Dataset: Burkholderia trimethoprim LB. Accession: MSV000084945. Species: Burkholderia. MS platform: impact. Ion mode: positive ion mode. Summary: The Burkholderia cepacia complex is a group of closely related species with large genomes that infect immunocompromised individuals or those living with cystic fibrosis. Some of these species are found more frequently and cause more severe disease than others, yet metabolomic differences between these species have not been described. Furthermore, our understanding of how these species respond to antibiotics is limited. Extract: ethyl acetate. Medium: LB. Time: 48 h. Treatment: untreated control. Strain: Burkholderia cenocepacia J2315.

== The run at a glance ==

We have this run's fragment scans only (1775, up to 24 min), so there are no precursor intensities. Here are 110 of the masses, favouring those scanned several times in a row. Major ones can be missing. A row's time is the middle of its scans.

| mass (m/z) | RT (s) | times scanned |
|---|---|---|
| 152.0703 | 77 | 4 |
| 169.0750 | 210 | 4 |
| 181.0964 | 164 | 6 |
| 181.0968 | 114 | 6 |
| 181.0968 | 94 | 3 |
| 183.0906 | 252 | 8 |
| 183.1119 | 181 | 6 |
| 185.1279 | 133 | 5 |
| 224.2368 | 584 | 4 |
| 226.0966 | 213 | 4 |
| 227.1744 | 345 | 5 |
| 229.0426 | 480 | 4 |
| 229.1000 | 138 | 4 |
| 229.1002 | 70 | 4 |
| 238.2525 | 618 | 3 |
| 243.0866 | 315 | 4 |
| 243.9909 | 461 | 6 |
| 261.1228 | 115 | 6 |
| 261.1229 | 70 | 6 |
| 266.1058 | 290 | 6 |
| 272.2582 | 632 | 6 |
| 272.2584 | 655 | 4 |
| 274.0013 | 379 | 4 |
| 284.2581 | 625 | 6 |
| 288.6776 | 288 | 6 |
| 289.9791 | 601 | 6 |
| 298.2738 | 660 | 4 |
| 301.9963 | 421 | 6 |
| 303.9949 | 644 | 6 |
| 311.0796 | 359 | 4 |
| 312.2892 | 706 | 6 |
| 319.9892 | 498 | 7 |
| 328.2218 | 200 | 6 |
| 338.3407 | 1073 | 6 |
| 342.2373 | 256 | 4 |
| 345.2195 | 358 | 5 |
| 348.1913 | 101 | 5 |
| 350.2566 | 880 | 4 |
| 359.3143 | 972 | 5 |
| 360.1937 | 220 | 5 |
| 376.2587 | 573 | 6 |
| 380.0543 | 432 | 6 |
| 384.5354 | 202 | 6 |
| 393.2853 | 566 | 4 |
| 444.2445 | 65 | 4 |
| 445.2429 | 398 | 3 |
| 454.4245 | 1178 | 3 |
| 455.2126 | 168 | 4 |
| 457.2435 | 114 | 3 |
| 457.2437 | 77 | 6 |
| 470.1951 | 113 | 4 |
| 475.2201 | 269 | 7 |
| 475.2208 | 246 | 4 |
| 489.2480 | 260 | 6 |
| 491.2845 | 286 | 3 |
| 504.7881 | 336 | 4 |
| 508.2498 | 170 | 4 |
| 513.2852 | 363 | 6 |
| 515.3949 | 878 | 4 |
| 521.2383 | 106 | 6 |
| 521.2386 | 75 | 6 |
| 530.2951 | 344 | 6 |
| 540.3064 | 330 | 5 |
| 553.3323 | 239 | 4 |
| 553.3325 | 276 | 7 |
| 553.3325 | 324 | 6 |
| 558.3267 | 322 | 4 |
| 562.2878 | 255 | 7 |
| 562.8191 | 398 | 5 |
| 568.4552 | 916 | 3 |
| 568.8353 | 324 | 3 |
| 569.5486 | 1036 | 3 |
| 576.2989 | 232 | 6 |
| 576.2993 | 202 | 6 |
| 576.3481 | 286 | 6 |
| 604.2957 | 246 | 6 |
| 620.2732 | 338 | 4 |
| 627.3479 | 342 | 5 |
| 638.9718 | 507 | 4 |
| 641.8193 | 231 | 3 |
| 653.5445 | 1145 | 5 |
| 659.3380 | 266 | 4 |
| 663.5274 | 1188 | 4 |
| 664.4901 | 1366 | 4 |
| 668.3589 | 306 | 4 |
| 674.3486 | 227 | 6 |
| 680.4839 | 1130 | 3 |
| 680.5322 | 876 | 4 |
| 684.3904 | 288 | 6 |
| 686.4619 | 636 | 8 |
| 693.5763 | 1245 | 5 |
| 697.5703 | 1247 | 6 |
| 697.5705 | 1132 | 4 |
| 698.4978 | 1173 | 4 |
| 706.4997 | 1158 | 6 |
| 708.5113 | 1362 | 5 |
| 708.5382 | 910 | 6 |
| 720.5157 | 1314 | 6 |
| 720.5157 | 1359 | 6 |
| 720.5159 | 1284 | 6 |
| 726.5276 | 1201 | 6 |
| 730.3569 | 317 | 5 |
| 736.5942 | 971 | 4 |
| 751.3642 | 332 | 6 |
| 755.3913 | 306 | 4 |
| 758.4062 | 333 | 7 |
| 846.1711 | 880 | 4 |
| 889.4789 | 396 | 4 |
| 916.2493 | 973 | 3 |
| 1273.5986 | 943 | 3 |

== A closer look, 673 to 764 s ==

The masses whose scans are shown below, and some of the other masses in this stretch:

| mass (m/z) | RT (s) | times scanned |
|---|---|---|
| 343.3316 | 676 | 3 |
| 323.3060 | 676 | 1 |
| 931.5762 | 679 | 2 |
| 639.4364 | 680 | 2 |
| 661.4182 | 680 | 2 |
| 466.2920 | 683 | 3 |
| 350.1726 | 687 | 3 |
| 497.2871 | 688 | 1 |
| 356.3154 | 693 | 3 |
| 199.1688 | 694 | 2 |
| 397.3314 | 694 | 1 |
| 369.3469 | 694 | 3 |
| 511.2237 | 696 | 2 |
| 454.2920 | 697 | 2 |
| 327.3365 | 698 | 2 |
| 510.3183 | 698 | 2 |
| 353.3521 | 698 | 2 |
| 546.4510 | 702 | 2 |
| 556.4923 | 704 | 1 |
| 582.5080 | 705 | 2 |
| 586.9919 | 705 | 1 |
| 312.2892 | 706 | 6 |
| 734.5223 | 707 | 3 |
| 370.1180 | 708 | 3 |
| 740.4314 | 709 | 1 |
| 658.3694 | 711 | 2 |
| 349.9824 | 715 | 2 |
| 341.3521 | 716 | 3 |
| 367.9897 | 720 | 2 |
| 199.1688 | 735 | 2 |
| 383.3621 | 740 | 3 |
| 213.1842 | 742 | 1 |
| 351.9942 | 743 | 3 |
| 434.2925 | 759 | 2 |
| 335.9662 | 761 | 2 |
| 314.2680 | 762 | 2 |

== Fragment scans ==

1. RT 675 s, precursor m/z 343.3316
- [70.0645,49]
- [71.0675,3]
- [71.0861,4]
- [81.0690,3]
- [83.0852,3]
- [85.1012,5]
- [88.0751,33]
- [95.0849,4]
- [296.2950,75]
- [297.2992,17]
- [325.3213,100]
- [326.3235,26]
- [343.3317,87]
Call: C20H43N2O2+; most likely C20H42N2O2 as [M+H]+. No structure assigned. Confidence 0.94.
Annotated peaks:
- 343.3317 C20H43N2O2+ (precursor)
- 325.3213 C20H41N2O+ (H2O lost)
- 296.2950 C19H38NO+ (CH5NO lost)
- 95.0849 C7H11+
- 88.0751 C4H10NO+
- 85.1012 C6H13+
- 70.0645 C4H8N+

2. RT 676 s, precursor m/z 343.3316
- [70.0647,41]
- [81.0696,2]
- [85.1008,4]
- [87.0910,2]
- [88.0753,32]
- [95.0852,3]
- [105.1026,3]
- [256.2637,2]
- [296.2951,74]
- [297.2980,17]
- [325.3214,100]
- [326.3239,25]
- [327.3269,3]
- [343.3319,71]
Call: C20H43N2O2+; most likely C20H42N2O2 as [M+H]+. No structure assigned. Confidence 0.94.
Annotated peaks:
- 343.3319 C20H43N2O2+ (precursor)
- 325.3214 C20H41N2O+ (H2O lost)
- 296.2951 C19H38NO+ (CH5NO lost)
- 88.0753 C4H10NO+
- 70.0647 C4H8N+

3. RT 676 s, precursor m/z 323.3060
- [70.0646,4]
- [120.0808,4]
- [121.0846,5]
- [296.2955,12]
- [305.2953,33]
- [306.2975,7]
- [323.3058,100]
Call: Mass differences fit H2O to 305.2953, HCN to 296.2955. Tentative formulas, best first: C20H39N2O+, score 0.79. Top candidate: [M+H]+ of C20H38N2O. If C20H39N2O+: assigned ions: 305.2953 C20H37N2+, 296.2955 C19H38NO+, 120.0808 C8H10N+, 70.0646 C4H8N+. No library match.

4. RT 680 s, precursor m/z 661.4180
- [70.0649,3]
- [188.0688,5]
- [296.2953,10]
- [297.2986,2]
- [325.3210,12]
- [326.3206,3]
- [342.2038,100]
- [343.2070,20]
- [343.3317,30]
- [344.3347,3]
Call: Composition C38H58N2NaO6+; not identified further. Confidence 0.94. Class: Carboxylic acids and derivatives.
Annotated peaks:
- 325.3210 C20H41N2O+
- 296.2953 C19H38NO+

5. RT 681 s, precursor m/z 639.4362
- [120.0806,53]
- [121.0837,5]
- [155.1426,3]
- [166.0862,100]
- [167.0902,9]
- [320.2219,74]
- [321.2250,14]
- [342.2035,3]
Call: Composition C38H59N2O6+; not identified further. Confidence 0.97. Class: Carboxylic acids and derivatives.
Annotated peaks:
- 320.2219 C19H30NO3+
- 166.0862 C9H12NO2+
- 120.0806 C8H10N+

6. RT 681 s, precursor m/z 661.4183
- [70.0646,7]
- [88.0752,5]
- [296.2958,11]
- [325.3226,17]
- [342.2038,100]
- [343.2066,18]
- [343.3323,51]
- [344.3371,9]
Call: Composition C38H58N2NaO6+; not identified further. Confidence 0.94. Class: Carboxylic acids and derivatives.
Annotated peaks:
- 296.2958 C19H38NO+
- 88.0752 C4H10NO+
- 70.0646 C4H8N+

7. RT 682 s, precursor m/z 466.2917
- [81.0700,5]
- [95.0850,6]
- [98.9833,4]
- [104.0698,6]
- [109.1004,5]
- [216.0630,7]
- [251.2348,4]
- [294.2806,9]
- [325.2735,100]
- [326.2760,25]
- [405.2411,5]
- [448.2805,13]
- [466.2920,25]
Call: [M+H]+ of LPE 17:1, C22H44NO7P (rule-based lipid annotation).
Annotated peaks:
- 466.2920 C22H45NO7P+ (precursor)
- 448.2805 C22H43NO6P+ (H2O lost)
- 405.2411 C20H38O6P+ (C2H7NO lost)
- 325.2735 C20H37O3+
- 251.2348 C17H31O+
- 216.0630 C5H15NO6P+
- 109.1004 C8H13+
- 104.0698 C4H10NO2+
- 98.9833 H4O4P+
- 95.0850 C7H11+
- 81.0700 C6H9+

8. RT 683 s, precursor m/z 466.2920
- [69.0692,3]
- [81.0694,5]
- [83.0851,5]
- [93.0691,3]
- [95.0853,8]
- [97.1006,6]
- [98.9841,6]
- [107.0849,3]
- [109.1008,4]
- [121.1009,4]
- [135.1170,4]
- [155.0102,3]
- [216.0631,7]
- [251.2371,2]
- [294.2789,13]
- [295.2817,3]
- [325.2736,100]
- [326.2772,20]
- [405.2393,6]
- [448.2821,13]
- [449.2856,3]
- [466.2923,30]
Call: Fragments are those of a lysophosphatidylethanolamine. Mass fits LPE 17:1, C22H44NO7P, as [M+H]+.
Annotated peaks:
- 466.2923 C22H45NO7P+ (precursor)
- 448.2821 C22H43NO6P+ (H2O lost)
- 405.2393 C20H38O6P+ (C2H7NO lost)
- 325.2736 C20H37O3+
- 294.2789 C19H36NO+
- 216.0631 C5H15NO6P+
- 98.9841 H4O4P+
- 97.1006 C7H13+
- 95.0853 C7H11+
- 83.0851 C6H11+
- 81.0694 C6H9+

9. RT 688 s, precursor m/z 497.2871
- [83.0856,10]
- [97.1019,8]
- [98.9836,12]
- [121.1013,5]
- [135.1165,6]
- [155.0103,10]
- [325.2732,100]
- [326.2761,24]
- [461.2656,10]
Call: C23H46O9P+; most likely C23H45O9P as [M+H]+. No structure assigned. Confidence 0.99. Class: Glycerophospholipids.
Annotated peaks:
- 461.2656 C23H42O7P+ (2 H2O lost)
- 325.2732 C20H37O3+
- 155.0103 C3H8O5P+
- 135.1165 C10H15+
- 121.1013 C9H13+
- 98.9836 H4O4P+
- 97.1019 C7H13+
- 83.0856 C6H11+

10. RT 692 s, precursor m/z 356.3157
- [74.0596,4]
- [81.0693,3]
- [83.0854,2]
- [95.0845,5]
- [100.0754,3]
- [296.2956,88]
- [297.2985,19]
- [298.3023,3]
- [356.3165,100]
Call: C21H42NO3+; most likely C21H41NO3 as [M+H]+. No structure assigned. Confidence 0.90.
Annotated peaks:
- 356.3165 C21H42NO3+ (precursor)
- 296.2956 C19H38NO+ (C2H4O2 lost)
- 95.0845 C7H11+
- 74.0596 C3H8NO+

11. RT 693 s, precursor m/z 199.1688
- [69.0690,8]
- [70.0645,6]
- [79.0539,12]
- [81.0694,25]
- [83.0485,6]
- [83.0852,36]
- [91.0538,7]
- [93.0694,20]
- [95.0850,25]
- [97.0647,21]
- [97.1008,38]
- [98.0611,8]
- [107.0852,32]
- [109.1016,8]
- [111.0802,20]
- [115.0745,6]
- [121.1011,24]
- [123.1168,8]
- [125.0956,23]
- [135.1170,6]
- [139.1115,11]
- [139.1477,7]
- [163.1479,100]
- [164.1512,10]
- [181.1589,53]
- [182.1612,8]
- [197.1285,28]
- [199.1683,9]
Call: Composition C12H23O2+; not identified further. Confidence 1.00. Class: Lactones.
Annotated peaks:
- 199.1683 C12H23O2+ (precursor)
- 181.1589 C12H21O+ (H2O lost)
- 163.1479 C12H19+ (2 H2O lost)
- 139.1477 C10H19+ (C2H4O2 lost)
- 139.1115 C9H15O+ (C3H8O lost)
- 135.1170 C10H15+
- 125.0956 C8H13O+ (C4H10O lost)
- 123.1168 C9H15+ (C3H8O2 lost)
- 121.1011 C9H13+
- 115.0745 C6H11O2+ (C6H12 lost)
- 111.0802 C7H11O+ (C5H12O lost)
- 109.1016 C8H13+ (C4H10O2 lost)
- 107.0852 C8H11+
- 97.1008 C7H13+
- 97.0647 C6H9O+
- 95.0850 C7H11+
- 93.0694 C7H9+
- 91.0538 C7H7+
- 83.0852 C6H11+
- 83.0485 C5H7O+
- 81.0694 C6H9+
- 79.0539 C6H7+
- 69.0690 C5H9+

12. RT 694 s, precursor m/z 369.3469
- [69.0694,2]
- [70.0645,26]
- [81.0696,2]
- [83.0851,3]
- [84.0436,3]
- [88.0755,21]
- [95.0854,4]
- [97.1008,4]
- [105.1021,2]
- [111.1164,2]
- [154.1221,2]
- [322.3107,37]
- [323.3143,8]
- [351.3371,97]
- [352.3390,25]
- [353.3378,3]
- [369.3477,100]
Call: C22H45N2O2+; most likely C22H44N2O2 as [M+H]+. No structure assigned. Confidence 0.74.
Annotated peaks:
- 369.3477 C22H45N2O2+ (precursor)
- 351.3371 C22H43N2O+ (H2O lost)
- 322.3107 C21H40NO+ (CH5NO lost)
- 97.1008 C7H13+
- 88.0755 C4H10NO+
- 70.0645 C4H8N+

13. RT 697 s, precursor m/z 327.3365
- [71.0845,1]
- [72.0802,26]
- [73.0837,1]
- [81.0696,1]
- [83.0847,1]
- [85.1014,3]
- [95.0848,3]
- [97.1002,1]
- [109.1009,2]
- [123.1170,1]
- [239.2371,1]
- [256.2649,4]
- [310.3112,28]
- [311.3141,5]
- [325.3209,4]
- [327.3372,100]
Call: C20H42N2O, [M+H]+: palmitoylputrescine or an isomer (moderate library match). C(CCCCC)CCCCCCCCCC(=O)NCCCCN Chain isomers are possible. (Fatty Acyls).
Annotated peaks:
- 327.3372 C20H43N2O+ (precursor)
- 310.3112 C20H40NO+ (NH3 lost)
- 239.2371 C16H31O+ (C4H12N2 lost)
- 123.1170 C9H15+
- 109.1009 C8H13+
- 97.1002 C7H13+
- 95.0848 C7H11+
- 85.1014 C6H13+
- 83.0847 C6H11+
- 81.0696 C6H9+
- 72.0802 C4H10N+
- 71.0845 C5H11+

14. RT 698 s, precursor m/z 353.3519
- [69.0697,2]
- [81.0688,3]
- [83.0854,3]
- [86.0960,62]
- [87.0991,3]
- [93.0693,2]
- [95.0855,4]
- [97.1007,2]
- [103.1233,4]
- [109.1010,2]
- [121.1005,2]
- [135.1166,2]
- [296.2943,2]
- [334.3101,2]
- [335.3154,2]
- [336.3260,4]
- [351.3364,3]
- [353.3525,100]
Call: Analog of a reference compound (CCCCCCCCCCCC(=O)NCCCCCN); mass difference +68.0626, +C5H8. 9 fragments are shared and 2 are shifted. Formula C22H44N2O, [M+H]+. The formula is firmer than the structure.
Annotated peaks:
- 353.3525 C22H45N2O+ (precursor)
- 336.3260 C22H42NO+ (NH3 lost)
- 135.1166 C10H15+
- 109.1010 C8H13+
- 103.1233 C5H15N2+
- 97.1007 C7H13+
- 95.0855 C7H11+
- 93.0693 C7H9+
- 86.0960 C5H12N+
- 83.0854 C6H11+
- 81.0688 C6H9+
- 69.0697 C5H9+

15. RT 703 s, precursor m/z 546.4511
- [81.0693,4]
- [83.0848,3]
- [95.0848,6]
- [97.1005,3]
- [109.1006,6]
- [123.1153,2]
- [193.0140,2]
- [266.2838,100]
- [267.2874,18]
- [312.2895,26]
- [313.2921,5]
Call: Tentative formulas, best first: C34H60NO4+, score 0.77. If C34H60NO4+: peaks explained: 312.2895 C19H38NO2+, 266.2838 C18H36N+, 109.1006 C8H13+, 95.0848 C7H11+. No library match.

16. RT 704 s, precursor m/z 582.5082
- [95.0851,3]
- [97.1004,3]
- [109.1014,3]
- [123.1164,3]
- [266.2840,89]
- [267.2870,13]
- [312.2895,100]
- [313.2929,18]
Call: Composition C35H68NO5+; not identified further. Confidence 0.94.
Annotated peaks:
- 312.2895 C19H38NO2+
- 266.2840 C18H36N+

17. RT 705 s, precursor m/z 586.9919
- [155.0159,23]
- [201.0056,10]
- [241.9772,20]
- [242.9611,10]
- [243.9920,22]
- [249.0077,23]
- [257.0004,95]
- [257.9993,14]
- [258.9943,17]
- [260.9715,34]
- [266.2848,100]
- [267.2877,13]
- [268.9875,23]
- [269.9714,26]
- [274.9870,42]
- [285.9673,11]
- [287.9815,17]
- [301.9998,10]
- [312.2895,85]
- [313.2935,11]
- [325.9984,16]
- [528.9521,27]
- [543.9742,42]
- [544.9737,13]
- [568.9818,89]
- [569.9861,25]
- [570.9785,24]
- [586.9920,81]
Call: Mass differences fit H2O to 568.9818. Formula: undetermined. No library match.

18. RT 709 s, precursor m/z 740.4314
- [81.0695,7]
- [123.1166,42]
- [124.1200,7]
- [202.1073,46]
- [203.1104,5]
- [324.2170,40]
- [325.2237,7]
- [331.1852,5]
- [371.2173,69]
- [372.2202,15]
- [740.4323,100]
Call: Low-mass fragments fit 123.1166 C9H15+, 81.0695 C6H9+. Tentative formulas, best first: C40H63NNaO10+, score 0.13. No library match.

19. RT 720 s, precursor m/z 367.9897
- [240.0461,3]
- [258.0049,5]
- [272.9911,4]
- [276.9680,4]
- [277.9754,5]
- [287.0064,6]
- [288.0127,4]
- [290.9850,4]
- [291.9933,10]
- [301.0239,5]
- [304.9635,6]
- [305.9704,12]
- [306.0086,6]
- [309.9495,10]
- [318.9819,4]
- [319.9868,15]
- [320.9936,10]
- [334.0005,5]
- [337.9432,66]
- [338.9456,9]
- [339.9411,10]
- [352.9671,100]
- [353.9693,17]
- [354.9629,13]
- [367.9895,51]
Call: Mass differences fit CH4S to 319.9868. Tentative formulas, best first: C15H8FKN3O3S+, score 0.79. Top candidate: [M+K]+ of C15H8FN3O3S. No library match.

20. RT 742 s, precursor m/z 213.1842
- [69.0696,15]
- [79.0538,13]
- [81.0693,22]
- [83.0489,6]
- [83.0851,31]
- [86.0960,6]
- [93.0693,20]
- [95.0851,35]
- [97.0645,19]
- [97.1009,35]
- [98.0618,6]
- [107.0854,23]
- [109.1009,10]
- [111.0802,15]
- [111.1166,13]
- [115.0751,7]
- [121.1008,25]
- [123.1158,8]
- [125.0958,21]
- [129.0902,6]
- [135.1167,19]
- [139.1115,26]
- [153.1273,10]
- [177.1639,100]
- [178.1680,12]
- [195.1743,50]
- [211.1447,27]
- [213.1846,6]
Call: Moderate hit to delta-Tridecalactone, CCCCCCCCC1CCCC(=O)O1; C13H24O2 as [M+H]+. The formula is firmer than the structure. Belongs to Organoheterocyclic compounds > Lactones.
Annotated peaks:
- 213.1846 C13H25O2+ (precursor)
- 195.1743 C13H23O+ (H2O lost)
- 177.1639 C13H21+ (2 H2O lost)
- 153.1273 C10H17O+ (C3H8O lost)
- 139.1115 C9H15O+ (C4H10O lost)
- 135.1167 C10H15+
- 129.0902 C7H13O2+ (C6H12 lost)
- 125.0958 C8H13O+ (C5H12O lost)
- 123.1158 C9H15+ (C4H10O2 lost)
- 115.0751 C6H11O2+ (C7H14 lost)
- 111.1166 C8H15+
- 109.1009 C8H13+
- 107.0854 C8H11+
- 97.1009 C7H13+
- 95.0851 C7H11+
- 93.0693 C7H9+
- 83.0851 C6H11+
- 81.0693 C6H9+

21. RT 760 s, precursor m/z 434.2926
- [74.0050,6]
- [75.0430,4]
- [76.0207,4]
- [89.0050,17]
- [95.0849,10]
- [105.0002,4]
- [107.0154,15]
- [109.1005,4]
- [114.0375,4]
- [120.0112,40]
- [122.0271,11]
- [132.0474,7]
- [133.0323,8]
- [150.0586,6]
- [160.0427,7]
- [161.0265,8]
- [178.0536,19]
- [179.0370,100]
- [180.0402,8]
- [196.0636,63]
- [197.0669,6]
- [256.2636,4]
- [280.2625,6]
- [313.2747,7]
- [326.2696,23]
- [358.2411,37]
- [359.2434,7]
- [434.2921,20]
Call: C22H44NO5S+; most likely C22H43NO5S as [M+H]+. No structure assigned. Confidence 0.99. Class: Carboxylic acids and derivatives.
Annotated peaks:
- 434.2921 C22H44NO5S+ (precursor)
- 358.2411 C19H36NO3S+ (C3H8O2 lost)
- 326.2696 C19H36NO3+
- 313.2747 C19H37O3+
- 280.2625 C18H34NO+
- 256.2636 C16H34NO+
- 196.0636 C6H14NO4S+
- 179.0370 C6H11O4S+
- 178.0536 C6H12NO3S+
- 161.0265 C6H9O3S+
- 160.0427 C6H10NO2S+
- 150.0586 C5H12NO2S+
- 133.0323 C5H9O2S+
- 132.0474 C5H10NOS+
- 122.0271 C3H8NO2S+
- 120.0112 C3H6NO2S+
- 107.0154 C3H7O2S+
- 105.0002 C3H5O2S+
- 95.0849 C7H11+
- 89.0050 C3H5OS+
- 75.0430 C3H7O2+
- 74.0050 C2H4NS+
Structure candidates for C22H43NO5S [M+H]+, most likely first:
- CCCCCCCCCCCCCCCC(=O)NC(CSCC(O)CO)C(=O)O 0.50
- CCCCCCCCCCCCCCCC(=O)NC(CSC(CO)CO)C(=O)O 0.09
- not listed 0.41

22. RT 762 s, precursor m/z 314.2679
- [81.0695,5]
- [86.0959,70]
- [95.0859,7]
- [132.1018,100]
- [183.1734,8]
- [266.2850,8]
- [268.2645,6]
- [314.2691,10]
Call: C18H36NO3+; most likely C18H35NO3 as [M+H]+. No structure assigned. Confidence 0.98. Class: Carboxylic acids and derivatives.
Annotated peaks:
- 314.2691 C18H36NO3+ (precursor)
- 183.1734 C12H23O+
- 132.1018 C6H14NO2+
- 95.0859 C7H11+
- 86.0959 C5H12N+
- 81.0695 C6H9+

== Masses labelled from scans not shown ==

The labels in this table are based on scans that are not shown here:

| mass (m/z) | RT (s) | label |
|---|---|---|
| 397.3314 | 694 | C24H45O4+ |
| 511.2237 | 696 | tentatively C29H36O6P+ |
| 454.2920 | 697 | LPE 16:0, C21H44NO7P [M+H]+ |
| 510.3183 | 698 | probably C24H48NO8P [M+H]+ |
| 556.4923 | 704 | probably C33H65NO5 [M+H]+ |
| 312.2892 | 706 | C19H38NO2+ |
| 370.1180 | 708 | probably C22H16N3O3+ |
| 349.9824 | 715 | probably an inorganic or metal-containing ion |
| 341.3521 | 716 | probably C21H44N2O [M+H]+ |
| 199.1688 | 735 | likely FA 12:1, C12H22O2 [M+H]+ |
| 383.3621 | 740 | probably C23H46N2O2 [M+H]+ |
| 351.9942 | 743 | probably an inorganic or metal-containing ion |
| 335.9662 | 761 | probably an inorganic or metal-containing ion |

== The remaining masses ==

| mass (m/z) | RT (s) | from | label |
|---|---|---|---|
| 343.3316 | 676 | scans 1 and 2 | probably C20H42N2O2 [M+H]+ |
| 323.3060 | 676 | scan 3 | not assigned |
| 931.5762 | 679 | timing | probably [2M+H]+ of the molecule that gives 466.2920 (LPE 17:1) |
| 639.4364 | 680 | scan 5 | C38H59N2O6+ |
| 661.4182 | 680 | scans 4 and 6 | C38H58N2NaO6+ |
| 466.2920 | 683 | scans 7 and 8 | LPE 17:1, C22H44NO7P [M+H]+ |
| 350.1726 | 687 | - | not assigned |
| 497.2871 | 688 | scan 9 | probably C23H45O9P [M+H]+ |
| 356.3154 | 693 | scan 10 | probably C21H41NO3 [M+H]+ |
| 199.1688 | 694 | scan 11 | C12H23O2+ |
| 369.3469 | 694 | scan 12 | probably C22H44N2O2 [M+H]+ |
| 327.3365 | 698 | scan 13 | tentatively palmitoylputrescine or an isomer, C20H42N2O [M+H]+ |
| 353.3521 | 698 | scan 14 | probably C22H44N2O [M+H]+ |
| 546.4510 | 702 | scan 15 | not assigned |
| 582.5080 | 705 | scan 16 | C35H68NO5+ |
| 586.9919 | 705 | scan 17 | not assigned |
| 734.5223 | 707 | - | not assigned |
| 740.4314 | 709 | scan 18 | not assigned |
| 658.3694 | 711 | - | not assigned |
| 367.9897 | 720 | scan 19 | not assigned |
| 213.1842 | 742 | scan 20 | tentatively delta-Tridecalactone or an isomer, C13H24O2 [M+H]+ |
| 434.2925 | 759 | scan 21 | probably C22H43NO5S [M+H]+ |
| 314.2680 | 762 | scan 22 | probably C18H35NO3 [M+H]+ |

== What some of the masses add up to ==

- At 683 s, 2 masses probably come from one molecule, LPE 17:1 (C22H44NO7P): 466.2920 [M+H]+ and 931.5762 [2M+H]+.